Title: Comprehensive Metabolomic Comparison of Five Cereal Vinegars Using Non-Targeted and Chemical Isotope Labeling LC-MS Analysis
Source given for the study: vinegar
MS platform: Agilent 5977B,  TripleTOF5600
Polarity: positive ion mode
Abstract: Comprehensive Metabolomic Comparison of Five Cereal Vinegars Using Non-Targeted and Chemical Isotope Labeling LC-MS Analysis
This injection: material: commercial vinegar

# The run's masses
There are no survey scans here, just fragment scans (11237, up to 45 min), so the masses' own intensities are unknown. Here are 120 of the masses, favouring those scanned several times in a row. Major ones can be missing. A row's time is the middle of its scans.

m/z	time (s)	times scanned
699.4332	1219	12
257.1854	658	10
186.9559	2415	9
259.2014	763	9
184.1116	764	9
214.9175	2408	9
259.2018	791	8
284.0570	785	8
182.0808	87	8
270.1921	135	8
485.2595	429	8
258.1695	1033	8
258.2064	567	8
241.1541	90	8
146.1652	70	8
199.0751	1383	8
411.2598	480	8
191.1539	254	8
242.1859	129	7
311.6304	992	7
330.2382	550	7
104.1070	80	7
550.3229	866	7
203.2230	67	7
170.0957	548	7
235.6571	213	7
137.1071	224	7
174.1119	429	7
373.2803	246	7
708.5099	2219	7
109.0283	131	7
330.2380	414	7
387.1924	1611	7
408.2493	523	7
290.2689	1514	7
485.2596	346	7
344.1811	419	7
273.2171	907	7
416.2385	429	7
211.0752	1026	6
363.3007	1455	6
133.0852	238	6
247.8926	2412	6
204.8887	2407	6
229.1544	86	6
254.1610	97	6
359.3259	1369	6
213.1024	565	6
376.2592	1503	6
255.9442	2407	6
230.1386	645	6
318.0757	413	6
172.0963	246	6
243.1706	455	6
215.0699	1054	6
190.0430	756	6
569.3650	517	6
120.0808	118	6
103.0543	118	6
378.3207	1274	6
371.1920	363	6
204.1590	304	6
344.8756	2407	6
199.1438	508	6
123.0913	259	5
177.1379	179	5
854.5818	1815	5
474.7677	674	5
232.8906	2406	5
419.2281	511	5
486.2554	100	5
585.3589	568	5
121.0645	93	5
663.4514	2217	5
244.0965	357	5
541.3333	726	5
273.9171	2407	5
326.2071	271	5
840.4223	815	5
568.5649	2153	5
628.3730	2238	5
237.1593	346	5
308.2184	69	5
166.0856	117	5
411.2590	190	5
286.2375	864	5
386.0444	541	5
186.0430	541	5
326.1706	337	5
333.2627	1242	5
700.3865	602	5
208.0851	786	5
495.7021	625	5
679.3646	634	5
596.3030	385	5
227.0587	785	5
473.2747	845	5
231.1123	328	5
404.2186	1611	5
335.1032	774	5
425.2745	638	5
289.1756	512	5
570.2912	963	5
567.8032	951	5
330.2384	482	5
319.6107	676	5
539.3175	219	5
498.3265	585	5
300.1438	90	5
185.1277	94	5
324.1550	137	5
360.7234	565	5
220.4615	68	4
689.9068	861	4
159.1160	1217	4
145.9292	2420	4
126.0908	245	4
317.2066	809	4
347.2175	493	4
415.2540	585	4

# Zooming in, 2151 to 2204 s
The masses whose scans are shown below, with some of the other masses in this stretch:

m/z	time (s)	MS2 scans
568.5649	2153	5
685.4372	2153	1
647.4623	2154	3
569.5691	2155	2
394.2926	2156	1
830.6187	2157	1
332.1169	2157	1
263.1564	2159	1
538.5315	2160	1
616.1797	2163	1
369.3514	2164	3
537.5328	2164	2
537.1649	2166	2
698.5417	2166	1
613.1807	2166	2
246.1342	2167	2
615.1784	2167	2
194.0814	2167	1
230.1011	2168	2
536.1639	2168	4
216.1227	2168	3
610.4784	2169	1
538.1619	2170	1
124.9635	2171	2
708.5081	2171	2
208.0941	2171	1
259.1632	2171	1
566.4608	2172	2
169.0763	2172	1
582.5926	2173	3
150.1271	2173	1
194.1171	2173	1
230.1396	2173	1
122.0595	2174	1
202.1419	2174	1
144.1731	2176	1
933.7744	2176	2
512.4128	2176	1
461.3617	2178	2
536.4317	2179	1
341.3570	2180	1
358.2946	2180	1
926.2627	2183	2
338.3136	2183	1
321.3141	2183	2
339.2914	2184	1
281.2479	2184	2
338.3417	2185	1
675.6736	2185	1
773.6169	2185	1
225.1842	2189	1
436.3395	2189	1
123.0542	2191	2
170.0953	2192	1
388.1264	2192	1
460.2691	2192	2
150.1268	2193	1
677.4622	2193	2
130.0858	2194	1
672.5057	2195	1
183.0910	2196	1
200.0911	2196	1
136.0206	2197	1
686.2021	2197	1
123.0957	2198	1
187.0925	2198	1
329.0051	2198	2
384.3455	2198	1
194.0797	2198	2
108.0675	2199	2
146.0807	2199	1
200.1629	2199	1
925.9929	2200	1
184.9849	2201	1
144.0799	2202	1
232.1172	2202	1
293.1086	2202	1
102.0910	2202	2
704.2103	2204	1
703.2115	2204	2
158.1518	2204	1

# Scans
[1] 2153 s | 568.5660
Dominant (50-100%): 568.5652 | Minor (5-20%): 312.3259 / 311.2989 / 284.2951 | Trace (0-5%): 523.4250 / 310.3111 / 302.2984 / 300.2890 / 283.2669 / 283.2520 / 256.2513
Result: The ion is C36H74NO3+. Class: Fatty Acyls.
Annotated peaks: 284.2951 C18H38NO+ | 300.2890 C18H38NO2+ | 302.2984 C22H38+• | 312.3259 C20H42NO+ | 568.5652 C36H74NO3+ (precursor)

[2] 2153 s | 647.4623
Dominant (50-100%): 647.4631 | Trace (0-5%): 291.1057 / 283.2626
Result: Ion formula probably C42H64O3P+. A better scan would help confirm this.

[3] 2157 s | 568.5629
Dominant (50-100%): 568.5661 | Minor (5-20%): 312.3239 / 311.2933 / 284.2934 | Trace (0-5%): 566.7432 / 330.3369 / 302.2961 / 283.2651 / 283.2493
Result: The ion is C36H74NO3+. Class: Fatty Acyls.
Annotated peaks: 283.2651 C18H35O2+ | 284.2934 C18H38NO+ | 311.2933 C20H39O2+ | 568.5661 C36H74NO3+ (precursor)

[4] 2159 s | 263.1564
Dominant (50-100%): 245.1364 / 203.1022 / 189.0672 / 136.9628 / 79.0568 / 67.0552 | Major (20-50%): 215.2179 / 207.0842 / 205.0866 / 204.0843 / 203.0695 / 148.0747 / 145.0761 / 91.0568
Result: Precursor loses C3H9N to 204.0843. By mass alone: 145.0761 C9H9N2+, 67.0552 C5H7+. Formula: undetermined. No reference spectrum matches.

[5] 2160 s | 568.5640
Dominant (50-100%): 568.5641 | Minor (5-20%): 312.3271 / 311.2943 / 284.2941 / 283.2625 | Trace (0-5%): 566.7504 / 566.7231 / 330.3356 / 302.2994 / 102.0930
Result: The ion is C36H74NO3+.
Annotated peaks: 283.2625 C18H35O2+ | 284.2941 C18H38NO+ | 311.2943 C20H39O2+ | 312.3271 C20H42NO+ | 330.3356 C20H44NO2+ | 568.5641 C36H74NO3+ (precursor)

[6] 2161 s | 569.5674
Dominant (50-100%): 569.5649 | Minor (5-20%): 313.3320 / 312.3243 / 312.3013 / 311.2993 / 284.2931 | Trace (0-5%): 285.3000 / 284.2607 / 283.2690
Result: The ion is C36H74NO3+. The selected precursor is its M+1 isotope peak.

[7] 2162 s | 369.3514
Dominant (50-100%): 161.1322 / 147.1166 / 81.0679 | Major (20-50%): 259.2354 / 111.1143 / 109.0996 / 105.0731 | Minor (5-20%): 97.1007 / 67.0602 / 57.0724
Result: The ion is C27H45+.

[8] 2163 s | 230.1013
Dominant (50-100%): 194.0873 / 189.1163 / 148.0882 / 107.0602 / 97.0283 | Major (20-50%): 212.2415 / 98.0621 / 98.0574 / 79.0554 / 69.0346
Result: Ion formula probably C10H16NO5+. This spectrum alone may not be enough to confirm it.

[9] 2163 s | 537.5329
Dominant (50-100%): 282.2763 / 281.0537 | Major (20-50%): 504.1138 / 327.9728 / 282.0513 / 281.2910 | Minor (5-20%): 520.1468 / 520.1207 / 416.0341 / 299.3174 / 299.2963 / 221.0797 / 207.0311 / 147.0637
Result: Ion formula probably C34H69N2O2+. A better scan would help confirm this. Much of the strong signal is not assigned to this ion.

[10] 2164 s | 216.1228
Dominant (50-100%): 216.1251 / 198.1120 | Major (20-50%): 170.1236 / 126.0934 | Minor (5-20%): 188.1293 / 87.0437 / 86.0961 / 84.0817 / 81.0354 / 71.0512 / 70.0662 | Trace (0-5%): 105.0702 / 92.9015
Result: The ion is C10H18NO4+.
Annotated peaks: 70.0662 C4H8N+ loss of C6H10O4 | 84.0817 C5H10N+ loss of C5H8O4 | 86.0961 C5H12N+ loss of C5H6O4 | 87.0437 C4H7O2+ loss of C6H11NO2 | 105.0702 C8H9+ | 188.1293 C9H18NO3+ loss of CO | 198.1120 C10H16NO3+ loss of H2O | 216.1251 C10H18NO4+ (precursor)

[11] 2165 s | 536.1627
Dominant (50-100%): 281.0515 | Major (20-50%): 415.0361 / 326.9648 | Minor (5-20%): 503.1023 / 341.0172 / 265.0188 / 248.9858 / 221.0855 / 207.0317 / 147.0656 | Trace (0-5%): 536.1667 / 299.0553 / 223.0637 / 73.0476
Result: Reads as siloxane background ion.

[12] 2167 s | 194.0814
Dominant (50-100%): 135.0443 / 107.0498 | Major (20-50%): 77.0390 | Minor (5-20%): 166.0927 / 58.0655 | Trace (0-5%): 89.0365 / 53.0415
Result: Likely formula C10H11NO3 ([M+H]+, ion C10H12NO3+).
Annotated peaks: 58.0655 C3H8N+ loss of C7H4O3 | 77.0390 C6H5+ loss of C4H7NO3 | 107.0498 C7H7O+ loss of C3H5NO2 | 135.0443 C8H7O2+ loss of C2H5NO
Structure candidates for C10H11NO3 [M+H]+, most likely first: 4-(acetamidomethyl)benzoic acid, CC(=O)NCc1ccc(C(=O)O)cc1: 0.15 | not listed: 0.85

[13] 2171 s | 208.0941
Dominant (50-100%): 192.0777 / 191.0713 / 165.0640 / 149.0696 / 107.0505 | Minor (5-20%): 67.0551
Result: By mass alone: 67.0551 C5H7+. Formula: undetermined. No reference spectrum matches.

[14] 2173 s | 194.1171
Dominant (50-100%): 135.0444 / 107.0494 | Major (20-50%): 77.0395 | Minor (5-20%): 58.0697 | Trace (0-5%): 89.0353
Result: The ion is C11H16NO2+.
Annotated peaks: 77.0395 C6H5+ loss of C5H11NO2 | 107.0494 C7H7O+ loss of C4H9NO | 135.0444 C8H7O2+ loss of C3H9N

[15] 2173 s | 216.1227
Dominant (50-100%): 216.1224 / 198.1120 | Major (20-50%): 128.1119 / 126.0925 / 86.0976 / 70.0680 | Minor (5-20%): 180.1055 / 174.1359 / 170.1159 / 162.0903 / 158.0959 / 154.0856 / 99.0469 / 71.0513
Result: The ion is C10H18NO4+.
Annotated peaks: 86.0976 C5H12N+ loss of C5H6O4 | 126.0925 C7H12NO+ loss of C3H6O3 | 154.0856 C8H12NO2+ loss of C2H6O2 | 198.1120 C10H16NO3+ loss of H2O | 216.1224 C10H18NO4+ (precursor)
Structure candidates for C10H17NO4 [M+H]+, most likely first: 2-[4-(carboxymethyl)-1-methylpiperidin-4-yl]acetic acid, CN1CCC(CC(=O)O)(CC(=O)O)CC1: 0.14 | CN1C2CC(O)CC1C(O)(CC(=O)O)C2: 0.06 | not listed: 0.80

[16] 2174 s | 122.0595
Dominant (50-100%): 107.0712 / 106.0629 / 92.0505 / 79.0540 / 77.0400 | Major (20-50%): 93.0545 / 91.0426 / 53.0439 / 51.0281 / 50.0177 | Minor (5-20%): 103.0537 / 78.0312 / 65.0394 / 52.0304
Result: Ion formula probably C7H8NO+. This spectrum alone may not be enough to confirm it.

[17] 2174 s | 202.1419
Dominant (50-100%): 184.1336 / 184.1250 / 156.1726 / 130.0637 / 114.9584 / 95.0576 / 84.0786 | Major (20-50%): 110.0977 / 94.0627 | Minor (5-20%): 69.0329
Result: Ion formula probably C10H20NO3+. This spectrum alone may not be enough to confirm it.

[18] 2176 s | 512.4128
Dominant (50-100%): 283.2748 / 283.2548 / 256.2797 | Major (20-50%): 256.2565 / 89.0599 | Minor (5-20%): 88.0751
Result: By mass alone: 89.0599 C4H9O2+, 88.0751 C4H10NO+. Formula: undetermined. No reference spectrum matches.

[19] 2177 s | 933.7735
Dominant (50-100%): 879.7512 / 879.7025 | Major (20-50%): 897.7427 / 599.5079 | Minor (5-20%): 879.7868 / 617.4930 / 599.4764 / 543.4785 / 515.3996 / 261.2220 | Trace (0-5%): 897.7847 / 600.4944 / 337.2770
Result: Ion formula probably C57H105O9+.
Annotated peaks: 261.2220 C18H29O+ | 543.4785 C36H63O3+ | 599.5079 C39H67O4+ | 879.7512 C57H99O6+ loss of 3 H2O

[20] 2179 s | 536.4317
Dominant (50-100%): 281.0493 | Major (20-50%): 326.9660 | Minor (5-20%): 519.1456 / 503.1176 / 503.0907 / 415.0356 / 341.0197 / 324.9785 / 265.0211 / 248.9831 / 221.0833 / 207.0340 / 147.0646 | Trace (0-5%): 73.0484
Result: Reads as siloxane background ion.

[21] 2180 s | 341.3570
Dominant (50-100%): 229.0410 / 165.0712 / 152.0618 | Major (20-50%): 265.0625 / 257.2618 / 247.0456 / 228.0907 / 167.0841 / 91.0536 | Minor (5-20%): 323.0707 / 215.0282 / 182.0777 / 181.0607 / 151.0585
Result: Formula: undetermined. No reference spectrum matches.

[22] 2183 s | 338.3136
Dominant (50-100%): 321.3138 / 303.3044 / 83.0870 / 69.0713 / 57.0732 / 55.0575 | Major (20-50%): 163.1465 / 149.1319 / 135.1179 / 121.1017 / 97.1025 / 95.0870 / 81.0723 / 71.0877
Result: By mass alone: 135.1179 C10H15+, 121.1017 C9H13+. Formula: undetermined. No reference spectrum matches.

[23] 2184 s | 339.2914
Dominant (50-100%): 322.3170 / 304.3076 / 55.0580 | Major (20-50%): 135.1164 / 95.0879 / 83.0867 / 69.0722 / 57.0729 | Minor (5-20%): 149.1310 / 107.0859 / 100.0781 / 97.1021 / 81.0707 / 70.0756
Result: By mass alone: 135.1164 C10H15+, 107.0859 C8H11+, 97.1021 C7H13+, 83.0867 C6H11+, 81.0707 C6H9+. Formula: undetermined. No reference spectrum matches.

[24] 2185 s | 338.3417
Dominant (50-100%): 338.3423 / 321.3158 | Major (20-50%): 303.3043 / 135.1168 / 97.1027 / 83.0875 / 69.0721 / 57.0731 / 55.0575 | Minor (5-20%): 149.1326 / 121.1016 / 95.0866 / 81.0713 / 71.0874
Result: Likely formula C22H43NO ([M+H]+, ion C22H44NO+). Class: Fatty Acyls.
Annotated peaks: 95.0866 C7H11+ | 121.1016 C9H13+ | 135.1168 C10H15+ | 149.1326 C11H17+ | 303.3043 C22H39+ loss of H2O + NH3 | 321.3158 C22H41O+ loss of NH3 | 338.3423 C22H44NO+ (precursor)

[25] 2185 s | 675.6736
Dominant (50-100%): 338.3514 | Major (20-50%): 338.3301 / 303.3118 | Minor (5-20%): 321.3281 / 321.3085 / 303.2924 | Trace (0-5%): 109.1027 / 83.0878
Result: The ion is C44H87N2O2+. A better scan would help confirm this.

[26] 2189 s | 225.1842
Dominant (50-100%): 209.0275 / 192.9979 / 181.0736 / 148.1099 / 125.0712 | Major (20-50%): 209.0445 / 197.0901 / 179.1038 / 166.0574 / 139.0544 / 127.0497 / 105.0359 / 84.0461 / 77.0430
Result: Formula: undetermined. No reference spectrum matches.

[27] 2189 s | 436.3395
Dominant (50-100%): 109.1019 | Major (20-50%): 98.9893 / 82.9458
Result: Ion formula probably C26H46NO4+.
Annotated peaks: 109.1019 C8H13+

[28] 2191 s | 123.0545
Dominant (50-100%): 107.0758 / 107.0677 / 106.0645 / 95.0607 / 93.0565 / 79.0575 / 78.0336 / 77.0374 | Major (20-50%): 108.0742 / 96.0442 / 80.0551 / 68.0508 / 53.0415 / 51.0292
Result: Likely formula C6H6N2O ([M+H]+, ion C6H7N2O+).

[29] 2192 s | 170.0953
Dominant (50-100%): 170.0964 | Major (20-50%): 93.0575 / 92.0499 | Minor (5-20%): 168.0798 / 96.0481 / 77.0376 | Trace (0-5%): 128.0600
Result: The ion is C12H12N+. Class: Benzene and substituted derivatives.
Annotated peaks: 77.0376 C6H5+ loss of C6H7N | 92.0499 C6H6N+ loss of C6H6 | 93.0575 C6H7N+• | 170.0964 C12H12N+ (precursor)

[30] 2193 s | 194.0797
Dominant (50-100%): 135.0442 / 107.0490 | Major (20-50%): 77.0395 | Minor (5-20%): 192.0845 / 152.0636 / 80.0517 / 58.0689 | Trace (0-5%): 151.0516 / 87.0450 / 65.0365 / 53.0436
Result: The ion is C10H12NO3+.
Annotated peaks: 77.0395 C6H5+ loss of C4H7NO3 | 87.0450 C4H7O2+ loss of C6H5NO | 107.0490 C7H7O+ loss of C3H5NO2 | 135.0442 C8H7O2+ loss of C2H5NO

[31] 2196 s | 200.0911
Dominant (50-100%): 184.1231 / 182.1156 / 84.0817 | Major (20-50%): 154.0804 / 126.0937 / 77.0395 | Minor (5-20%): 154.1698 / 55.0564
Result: By mass alone: 84.0817 C5H10N+, 77.0395 C6H5+. Formula: undetermined. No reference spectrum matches.

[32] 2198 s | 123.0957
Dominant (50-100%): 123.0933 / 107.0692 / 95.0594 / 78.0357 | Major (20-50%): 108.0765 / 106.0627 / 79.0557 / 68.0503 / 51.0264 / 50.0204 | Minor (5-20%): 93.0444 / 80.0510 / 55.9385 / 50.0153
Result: Formula: undetermined. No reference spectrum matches.

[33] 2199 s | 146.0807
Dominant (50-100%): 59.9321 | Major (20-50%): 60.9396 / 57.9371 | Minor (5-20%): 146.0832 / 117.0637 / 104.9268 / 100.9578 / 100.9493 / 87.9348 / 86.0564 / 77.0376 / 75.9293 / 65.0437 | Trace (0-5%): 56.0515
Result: Ion formula probably C6H12NO3+. Much of the strong signal is not assigned to this ion.

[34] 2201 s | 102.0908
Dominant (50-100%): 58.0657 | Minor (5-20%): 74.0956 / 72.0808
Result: The ion is C5H12NO+.
Annotated peaks: 58.0657 C3H8N+ loss of C2H4O | 72.0808 C4H10N+ loss of CH2O | 74.0956 C4H12N+ loss of CO

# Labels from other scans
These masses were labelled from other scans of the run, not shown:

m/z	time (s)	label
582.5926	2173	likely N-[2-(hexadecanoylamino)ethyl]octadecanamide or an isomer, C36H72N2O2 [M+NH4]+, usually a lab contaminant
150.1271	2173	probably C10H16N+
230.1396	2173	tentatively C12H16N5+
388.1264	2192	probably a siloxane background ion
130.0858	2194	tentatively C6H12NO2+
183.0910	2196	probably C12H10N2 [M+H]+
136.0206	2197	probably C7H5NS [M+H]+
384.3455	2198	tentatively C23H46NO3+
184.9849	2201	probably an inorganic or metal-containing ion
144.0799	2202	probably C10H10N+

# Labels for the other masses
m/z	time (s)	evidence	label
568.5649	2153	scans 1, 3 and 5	C36H74NO3+
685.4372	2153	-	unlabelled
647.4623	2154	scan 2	tentatively C42H64O3P+
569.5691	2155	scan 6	perhaps an isotope peak of C36H74NO3+
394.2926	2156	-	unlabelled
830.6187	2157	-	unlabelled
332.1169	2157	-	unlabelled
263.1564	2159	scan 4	unlabelled
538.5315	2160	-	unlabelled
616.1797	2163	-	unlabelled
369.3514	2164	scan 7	probably C27H45+
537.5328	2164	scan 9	tentatively C34H69N2O2+ (the spectrum may be mixed)
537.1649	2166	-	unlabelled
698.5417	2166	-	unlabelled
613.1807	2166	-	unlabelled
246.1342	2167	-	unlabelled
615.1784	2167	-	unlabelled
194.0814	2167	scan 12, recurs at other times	probably C10H11NO3 [M+H]+ (perhaps background, or a peak's tail)
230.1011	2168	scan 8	tentatively C10H16NO5+
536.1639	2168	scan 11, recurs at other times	probably a siloxane background ion (perhaps background, or a peak's tail)
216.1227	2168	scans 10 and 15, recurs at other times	C10H18NO4+ (perhaps background, or a peak's tail)
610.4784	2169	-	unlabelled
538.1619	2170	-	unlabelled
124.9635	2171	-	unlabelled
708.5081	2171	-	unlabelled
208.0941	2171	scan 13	unlabelled
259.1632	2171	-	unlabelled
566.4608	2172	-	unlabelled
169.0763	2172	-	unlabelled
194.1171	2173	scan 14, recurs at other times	C11H16NO2+ (perhaps background, or a peak's tail)
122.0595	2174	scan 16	tentatively C7H8NO+
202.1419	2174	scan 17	tentatively C10H20NO3+
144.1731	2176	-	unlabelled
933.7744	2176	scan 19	tentatively C57H105O9+
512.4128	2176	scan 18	unlabelled
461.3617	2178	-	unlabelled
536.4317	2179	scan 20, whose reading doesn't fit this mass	unlabelled
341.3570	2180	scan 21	unlabelled
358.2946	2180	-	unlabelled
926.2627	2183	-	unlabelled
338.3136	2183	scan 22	unlabelled
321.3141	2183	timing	probably [M+H-NH3]+ of the molecule that gives 338.3417 (C22H43NO)
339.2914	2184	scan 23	unlabelled
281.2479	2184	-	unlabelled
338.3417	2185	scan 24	probably C22H43NO [M+H]+
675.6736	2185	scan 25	probably C44H87N2O2+
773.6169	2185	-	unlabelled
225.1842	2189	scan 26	unlabelled
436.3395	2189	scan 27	tentatively C26H46NO4+
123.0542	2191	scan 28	probably C6H6N2O [M+H]+
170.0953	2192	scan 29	C12H12N+
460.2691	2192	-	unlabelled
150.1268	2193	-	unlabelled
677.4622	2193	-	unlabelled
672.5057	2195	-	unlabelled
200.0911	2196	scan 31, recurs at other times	unlabelled (perhaps background, or a peak's tail)
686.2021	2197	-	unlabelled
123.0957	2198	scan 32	unlabelled
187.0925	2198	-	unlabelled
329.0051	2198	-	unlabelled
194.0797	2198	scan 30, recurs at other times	C10H12NO3+ (perhaps background, or a peak's tail)
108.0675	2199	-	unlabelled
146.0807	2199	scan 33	tentatively C6H12NO3+ (the spectrum may be mixed)
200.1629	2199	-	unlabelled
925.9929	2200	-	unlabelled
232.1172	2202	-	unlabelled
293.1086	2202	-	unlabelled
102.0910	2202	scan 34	C5H12NO+
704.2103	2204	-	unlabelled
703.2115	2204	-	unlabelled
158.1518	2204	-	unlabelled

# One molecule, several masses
- At 2185 s, 2 masses probably come from one molecule, C22H43NO: 338.3417 [M+H]+ and 321.3141 [M+H-NH3]+.